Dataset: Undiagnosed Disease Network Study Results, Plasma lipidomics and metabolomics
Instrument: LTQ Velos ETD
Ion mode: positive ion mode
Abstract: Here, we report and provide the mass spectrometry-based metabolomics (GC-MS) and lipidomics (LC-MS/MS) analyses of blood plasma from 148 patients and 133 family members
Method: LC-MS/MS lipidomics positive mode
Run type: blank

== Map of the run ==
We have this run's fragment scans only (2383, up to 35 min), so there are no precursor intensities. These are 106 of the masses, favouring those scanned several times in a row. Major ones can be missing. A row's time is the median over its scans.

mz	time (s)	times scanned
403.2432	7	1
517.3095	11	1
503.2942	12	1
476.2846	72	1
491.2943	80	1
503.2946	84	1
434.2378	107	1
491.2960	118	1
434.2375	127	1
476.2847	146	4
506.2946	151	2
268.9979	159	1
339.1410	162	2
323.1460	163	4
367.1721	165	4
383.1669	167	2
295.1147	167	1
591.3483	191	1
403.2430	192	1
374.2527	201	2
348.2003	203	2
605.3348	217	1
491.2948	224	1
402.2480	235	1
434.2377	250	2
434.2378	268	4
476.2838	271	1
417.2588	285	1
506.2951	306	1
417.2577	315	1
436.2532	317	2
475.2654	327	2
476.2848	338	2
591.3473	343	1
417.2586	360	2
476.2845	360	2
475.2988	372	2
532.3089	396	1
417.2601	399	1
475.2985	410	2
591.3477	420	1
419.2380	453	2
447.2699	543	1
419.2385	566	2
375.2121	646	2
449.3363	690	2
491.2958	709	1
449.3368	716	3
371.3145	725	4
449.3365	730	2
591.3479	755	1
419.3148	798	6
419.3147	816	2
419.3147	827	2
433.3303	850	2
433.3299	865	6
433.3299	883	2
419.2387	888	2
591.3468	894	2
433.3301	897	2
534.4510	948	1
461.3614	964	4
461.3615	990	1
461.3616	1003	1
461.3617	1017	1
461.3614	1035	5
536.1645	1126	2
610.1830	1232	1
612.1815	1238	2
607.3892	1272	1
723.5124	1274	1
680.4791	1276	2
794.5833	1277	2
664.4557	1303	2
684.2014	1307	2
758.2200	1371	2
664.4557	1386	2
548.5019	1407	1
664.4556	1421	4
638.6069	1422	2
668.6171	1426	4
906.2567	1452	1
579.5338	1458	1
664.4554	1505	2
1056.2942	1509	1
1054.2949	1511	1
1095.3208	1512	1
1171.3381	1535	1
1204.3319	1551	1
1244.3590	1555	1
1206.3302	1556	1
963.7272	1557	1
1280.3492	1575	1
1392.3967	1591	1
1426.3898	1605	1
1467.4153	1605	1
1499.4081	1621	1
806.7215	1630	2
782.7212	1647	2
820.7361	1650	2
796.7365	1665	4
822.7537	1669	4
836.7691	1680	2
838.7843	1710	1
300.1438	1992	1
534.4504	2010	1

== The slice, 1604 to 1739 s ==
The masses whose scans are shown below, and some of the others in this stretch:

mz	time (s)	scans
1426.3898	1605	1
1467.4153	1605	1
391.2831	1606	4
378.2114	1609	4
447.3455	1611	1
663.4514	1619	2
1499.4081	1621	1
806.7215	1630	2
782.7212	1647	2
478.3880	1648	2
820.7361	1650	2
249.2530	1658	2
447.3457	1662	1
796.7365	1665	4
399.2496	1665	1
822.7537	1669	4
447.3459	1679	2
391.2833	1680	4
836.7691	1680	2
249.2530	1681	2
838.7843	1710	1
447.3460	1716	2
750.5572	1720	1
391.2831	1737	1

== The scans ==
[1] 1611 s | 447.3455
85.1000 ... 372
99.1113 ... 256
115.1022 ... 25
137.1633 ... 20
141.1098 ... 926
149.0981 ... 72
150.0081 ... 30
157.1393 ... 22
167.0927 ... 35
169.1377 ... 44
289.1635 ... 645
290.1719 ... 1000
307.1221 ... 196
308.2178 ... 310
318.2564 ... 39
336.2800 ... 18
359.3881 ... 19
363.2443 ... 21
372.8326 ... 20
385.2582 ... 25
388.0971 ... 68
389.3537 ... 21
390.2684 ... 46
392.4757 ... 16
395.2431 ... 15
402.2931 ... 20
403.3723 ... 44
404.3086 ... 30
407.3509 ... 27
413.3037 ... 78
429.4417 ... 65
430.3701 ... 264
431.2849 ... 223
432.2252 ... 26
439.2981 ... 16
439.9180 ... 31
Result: Tentative composition C28H47O4+. Some main peaks are unassigned, so the spectrum may be mixed.

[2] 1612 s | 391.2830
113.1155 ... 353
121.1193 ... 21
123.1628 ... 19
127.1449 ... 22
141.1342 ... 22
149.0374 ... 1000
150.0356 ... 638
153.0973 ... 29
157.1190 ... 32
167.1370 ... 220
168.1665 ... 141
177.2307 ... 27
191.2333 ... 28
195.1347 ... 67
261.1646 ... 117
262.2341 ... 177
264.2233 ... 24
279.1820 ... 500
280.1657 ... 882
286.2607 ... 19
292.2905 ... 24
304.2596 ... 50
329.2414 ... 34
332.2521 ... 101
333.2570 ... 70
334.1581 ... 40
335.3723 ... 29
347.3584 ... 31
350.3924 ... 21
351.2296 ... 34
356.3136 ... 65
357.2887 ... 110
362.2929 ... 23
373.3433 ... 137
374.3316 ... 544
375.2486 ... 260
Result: Composition C24H39O4+; not identified further. A better scan would help confirm this.

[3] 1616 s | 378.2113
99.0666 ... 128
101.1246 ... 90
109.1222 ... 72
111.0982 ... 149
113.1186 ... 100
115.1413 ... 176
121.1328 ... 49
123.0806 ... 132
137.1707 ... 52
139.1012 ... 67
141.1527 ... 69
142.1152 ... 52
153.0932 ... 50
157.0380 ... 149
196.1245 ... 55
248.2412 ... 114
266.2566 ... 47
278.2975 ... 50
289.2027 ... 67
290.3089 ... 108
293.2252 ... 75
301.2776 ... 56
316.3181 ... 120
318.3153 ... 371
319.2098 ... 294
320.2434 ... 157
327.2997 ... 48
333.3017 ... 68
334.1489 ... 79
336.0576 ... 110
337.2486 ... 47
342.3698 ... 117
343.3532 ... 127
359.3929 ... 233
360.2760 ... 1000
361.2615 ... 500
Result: By mass alone: 123.0806 C8H11O+, 99.0666 C3H7N4+.

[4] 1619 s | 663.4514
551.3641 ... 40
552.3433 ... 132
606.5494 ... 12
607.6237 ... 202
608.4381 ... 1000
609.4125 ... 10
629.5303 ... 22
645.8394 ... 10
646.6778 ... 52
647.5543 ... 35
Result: Composition C42H64O4P+; not identified further. A better scan would help confirm this.

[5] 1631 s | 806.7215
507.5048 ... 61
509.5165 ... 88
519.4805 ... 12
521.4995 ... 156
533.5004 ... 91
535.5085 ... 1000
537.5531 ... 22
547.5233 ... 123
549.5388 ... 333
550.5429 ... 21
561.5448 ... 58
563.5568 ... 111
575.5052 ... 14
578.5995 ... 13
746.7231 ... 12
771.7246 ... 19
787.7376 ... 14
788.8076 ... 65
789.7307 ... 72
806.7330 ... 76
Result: Ion C50H96NO6+, likely [M+NH4]+ of C50H92O6; structure open. (p = 0.92). Likely class: Glycerolipids. A better scan would help confirm this.
Fragment ions:
m/z 535.5085 C35H67O3+

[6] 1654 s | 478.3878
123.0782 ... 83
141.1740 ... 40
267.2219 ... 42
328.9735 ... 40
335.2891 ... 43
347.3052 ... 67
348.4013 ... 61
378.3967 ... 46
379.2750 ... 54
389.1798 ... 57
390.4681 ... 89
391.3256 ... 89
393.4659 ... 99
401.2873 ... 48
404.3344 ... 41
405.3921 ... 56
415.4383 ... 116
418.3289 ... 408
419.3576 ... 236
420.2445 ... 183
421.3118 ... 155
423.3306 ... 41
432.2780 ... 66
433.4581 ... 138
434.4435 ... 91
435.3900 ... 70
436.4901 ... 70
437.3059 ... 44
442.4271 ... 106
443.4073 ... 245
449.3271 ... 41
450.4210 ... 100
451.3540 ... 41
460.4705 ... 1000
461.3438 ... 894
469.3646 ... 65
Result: Tentative composition C29H52NO4+.

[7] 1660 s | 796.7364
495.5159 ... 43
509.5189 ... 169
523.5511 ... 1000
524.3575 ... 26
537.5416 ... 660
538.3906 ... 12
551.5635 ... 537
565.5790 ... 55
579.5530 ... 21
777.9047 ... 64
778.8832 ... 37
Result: Tentative composition C49H98NO6+.

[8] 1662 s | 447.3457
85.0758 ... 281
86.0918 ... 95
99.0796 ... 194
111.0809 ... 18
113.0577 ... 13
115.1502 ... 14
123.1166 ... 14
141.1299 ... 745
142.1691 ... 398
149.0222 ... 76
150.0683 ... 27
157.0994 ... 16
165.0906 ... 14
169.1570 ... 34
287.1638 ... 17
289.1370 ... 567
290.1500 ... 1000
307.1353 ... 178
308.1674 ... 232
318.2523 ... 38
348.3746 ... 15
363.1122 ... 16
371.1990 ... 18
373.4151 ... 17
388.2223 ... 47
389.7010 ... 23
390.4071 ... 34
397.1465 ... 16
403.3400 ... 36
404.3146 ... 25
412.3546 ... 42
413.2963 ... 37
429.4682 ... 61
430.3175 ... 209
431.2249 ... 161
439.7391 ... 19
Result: Tentative composition C28H47O4+. Some main peaks are unassigned, so the spectrum may be mixed.

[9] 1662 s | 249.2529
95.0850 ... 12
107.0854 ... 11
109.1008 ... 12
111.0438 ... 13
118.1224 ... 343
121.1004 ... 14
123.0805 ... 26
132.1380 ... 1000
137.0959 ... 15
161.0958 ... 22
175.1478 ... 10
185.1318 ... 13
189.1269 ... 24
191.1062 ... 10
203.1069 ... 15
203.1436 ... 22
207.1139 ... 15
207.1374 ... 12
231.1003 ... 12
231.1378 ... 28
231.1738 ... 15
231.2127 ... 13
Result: By mass alone: 132.1380 C7H18NO+, 118.1224 C6H16NO+.

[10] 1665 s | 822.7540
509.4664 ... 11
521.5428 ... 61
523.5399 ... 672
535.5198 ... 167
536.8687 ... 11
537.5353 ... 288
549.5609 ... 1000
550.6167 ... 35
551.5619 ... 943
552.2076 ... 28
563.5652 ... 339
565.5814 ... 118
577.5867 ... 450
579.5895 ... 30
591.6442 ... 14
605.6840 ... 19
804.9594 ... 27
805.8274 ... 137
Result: Tentative composition C51H100NO6+.

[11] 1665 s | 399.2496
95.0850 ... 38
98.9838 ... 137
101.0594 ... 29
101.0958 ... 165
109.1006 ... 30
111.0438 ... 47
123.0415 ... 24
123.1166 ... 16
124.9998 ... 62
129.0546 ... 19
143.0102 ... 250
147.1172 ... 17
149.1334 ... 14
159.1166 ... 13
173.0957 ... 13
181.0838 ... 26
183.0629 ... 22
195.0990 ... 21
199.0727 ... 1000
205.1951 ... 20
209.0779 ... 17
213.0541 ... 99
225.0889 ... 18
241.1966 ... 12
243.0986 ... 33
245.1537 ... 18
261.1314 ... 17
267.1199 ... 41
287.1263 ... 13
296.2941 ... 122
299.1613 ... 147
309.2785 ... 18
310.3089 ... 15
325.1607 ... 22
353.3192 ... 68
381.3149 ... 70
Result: Likely Tri(butoxyethyl)phosphate, CCCCOCCOP(=O)(OCCOCCCC)OCCOCCCC (C18H39O7P, [M+H]+). (p = 0.89). Likely class: Organic phosphoric acids and derivatives.
Structure candidates for C18H39O7P [M+H]+, most likely first:
Tri(butoxyethyl)phosphate, CCCCOCCOP(=O)(OCCOCCCC)OCCOCCCC, p=89%
other, p=11%
Fragment ions:
m/z 98.9838 H4O4P+
m/z 101.0958 C6H13O+ (*CCOCCCC)
m/z 111.0438 C6H7O2+
m/z 124.9998 C2H6O4P+
m/z 143.0102 C2H8O5P+
m/z 199.0727 C6H16O5P+
m/z 299.1613 C12H28O6P+ (*OP(=O)(OCCOCCCC)OCCOCCCC)

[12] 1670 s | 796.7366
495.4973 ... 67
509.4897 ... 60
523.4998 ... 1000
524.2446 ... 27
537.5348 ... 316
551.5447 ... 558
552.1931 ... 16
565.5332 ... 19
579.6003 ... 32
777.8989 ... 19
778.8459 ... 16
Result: Tentative composition C49H98NO6+. A better scan would help confirm this.

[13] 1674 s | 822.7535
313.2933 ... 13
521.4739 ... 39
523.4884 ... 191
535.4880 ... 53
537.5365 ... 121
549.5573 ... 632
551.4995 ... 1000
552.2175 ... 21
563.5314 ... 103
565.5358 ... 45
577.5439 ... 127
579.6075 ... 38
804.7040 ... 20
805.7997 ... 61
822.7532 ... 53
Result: Composition C51H100NO6+; not identified further. A better scan would help confirm this.

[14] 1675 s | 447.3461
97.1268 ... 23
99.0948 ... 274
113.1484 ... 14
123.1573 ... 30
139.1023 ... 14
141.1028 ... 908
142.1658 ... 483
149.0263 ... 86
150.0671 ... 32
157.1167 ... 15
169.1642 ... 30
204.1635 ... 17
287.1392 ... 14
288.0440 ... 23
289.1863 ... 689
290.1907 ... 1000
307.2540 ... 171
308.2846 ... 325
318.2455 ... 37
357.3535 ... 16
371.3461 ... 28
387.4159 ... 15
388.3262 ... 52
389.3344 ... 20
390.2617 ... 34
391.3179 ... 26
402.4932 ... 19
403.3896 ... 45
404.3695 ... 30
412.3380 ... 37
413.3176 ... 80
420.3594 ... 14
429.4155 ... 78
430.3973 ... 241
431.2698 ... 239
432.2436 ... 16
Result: Tentative composition C28H47O4+. A better scan would help confirm this. Some main peaks are unassigned, so the spectrum may be mixed.

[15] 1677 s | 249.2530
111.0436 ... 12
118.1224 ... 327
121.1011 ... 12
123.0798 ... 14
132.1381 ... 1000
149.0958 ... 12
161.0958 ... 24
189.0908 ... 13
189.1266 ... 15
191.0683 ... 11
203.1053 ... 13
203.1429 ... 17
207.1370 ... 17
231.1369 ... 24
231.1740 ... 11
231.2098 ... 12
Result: By mass alone: 132.1381 C7H18NO+, 118.1224 C6H16NO+.

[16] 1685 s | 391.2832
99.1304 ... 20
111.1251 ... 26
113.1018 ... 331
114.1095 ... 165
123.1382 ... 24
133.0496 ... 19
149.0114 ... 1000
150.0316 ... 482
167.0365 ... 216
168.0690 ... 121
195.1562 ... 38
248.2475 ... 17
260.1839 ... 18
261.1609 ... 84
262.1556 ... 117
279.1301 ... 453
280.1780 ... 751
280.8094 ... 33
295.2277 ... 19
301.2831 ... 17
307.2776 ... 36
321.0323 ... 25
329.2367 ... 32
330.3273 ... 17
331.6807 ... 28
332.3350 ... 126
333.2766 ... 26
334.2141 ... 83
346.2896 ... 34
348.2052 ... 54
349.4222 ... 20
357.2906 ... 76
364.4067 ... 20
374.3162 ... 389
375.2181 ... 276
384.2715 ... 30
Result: Tentative composition C24H39O4+. Some main peaks are unassigned, so the spectrum may be mixed.

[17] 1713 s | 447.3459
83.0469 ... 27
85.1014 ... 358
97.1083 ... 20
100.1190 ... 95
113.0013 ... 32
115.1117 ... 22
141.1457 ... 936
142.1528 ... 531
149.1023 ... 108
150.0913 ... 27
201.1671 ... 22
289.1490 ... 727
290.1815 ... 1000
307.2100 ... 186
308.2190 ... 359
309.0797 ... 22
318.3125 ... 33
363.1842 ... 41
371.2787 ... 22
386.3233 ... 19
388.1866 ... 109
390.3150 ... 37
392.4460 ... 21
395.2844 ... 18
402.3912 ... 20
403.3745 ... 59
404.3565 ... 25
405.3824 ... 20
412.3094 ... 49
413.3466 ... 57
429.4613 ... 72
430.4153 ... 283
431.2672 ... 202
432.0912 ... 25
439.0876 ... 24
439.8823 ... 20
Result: Tentative composition C28H47O4+. Some main peaks are unassigned, so the spectrum may be mixed.

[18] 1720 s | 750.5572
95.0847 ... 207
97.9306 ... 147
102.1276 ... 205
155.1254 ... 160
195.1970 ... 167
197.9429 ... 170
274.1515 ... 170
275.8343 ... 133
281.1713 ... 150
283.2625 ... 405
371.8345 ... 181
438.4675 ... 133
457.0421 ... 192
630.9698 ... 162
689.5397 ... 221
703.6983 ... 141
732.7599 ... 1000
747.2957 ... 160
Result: By mass alone: 102.1276 C6H16N+, 95.0847 C7H11+.

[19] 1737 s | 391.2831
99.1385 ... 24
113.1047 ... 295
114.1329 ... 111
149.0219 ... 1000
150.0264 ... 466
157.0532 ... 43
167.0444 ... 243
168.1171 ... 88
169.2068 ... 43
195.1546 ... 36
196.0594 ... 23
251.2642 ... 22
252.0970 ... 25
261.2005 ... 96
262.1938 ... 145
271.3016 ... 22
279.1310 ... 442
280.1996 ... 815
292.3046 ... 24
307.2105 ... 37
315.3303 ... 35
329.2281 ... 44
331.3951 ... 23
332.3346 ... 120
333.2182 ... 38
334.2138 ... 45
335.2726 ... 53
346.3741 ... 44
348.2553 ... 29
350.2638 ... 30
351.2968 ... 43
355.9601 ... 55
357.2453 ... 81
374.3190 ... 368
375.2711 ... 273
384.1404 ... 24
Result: Tentative composition C24H39O4+. Some main peaks are unassigned, so the spectrum may be mixed.

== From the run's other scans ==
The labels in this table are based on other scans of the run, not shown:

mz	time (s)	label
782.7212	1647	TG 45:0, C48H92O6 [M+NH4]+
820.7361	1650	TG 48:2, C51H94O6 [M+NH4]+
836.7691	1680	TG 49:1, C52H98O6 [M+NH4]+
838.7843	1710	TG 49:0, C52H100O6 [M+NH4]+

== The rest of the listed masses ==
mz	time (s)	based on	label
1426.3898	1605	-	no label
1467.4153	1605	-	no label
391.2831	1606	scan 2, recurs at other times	probably C24H39O4+ (perhaps background, or a peak's tail)
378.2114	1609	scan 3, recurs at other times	no label (perhaps background, or a peak's tail)
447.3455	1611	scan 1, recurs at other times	tentatively C28H47O4+ (the spectrum may be mixed) (perhaps background, or a peak's tail)
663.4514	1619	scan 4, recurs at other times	probably C42H64O4P+ (perhaps background, or a peak's tail)
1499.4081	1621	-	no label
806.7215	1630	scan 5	probably C50H92O6 [M+NH4]+
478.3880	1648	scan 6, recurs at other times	tentatively C29H52NO4+ (perhaps background, or a peak's tail)
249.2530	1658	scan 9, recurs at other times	no label (perhaps background, or a peak's tail)
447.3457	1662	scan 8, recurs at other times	tentatively C28H47O4+ (the spectrum may be mixed) (perhaps background, or a peak's tail)
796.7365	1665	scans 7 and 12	tentatively C49H98NO6+
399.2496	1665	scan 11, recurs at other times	likely Tri(butoxyethyl)phosphate, C18H39O7P [M+H]+, usually a lab contaminant (perhaps background, or a peak's tail)
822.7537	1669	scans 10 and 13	tentatively C51H100NO6+
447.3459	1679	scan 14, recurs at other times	tentatively C28H47O4+ (the spectrum may be mixed) (perhaps background, or a peak's tail)
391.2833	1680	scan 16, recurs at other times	tentatively C24H39O4+ (the spectrum may be mixed) (perhaps background, or a peak's tail)
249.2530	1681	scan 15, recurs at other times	no label (perhaps background, or a peak's tail)
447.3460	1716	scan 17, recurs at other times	tentatively C28H47O4+ (the spectrum may be mixed) (perhaps background, or a peak's tail)
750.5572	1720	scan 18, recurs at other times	no label (perhaps background, or a peak's tail)
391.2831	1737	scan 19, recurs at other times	tentatively C24H39O4+ (the spectrum may be mixed) (perhaps background, or a peak's tail)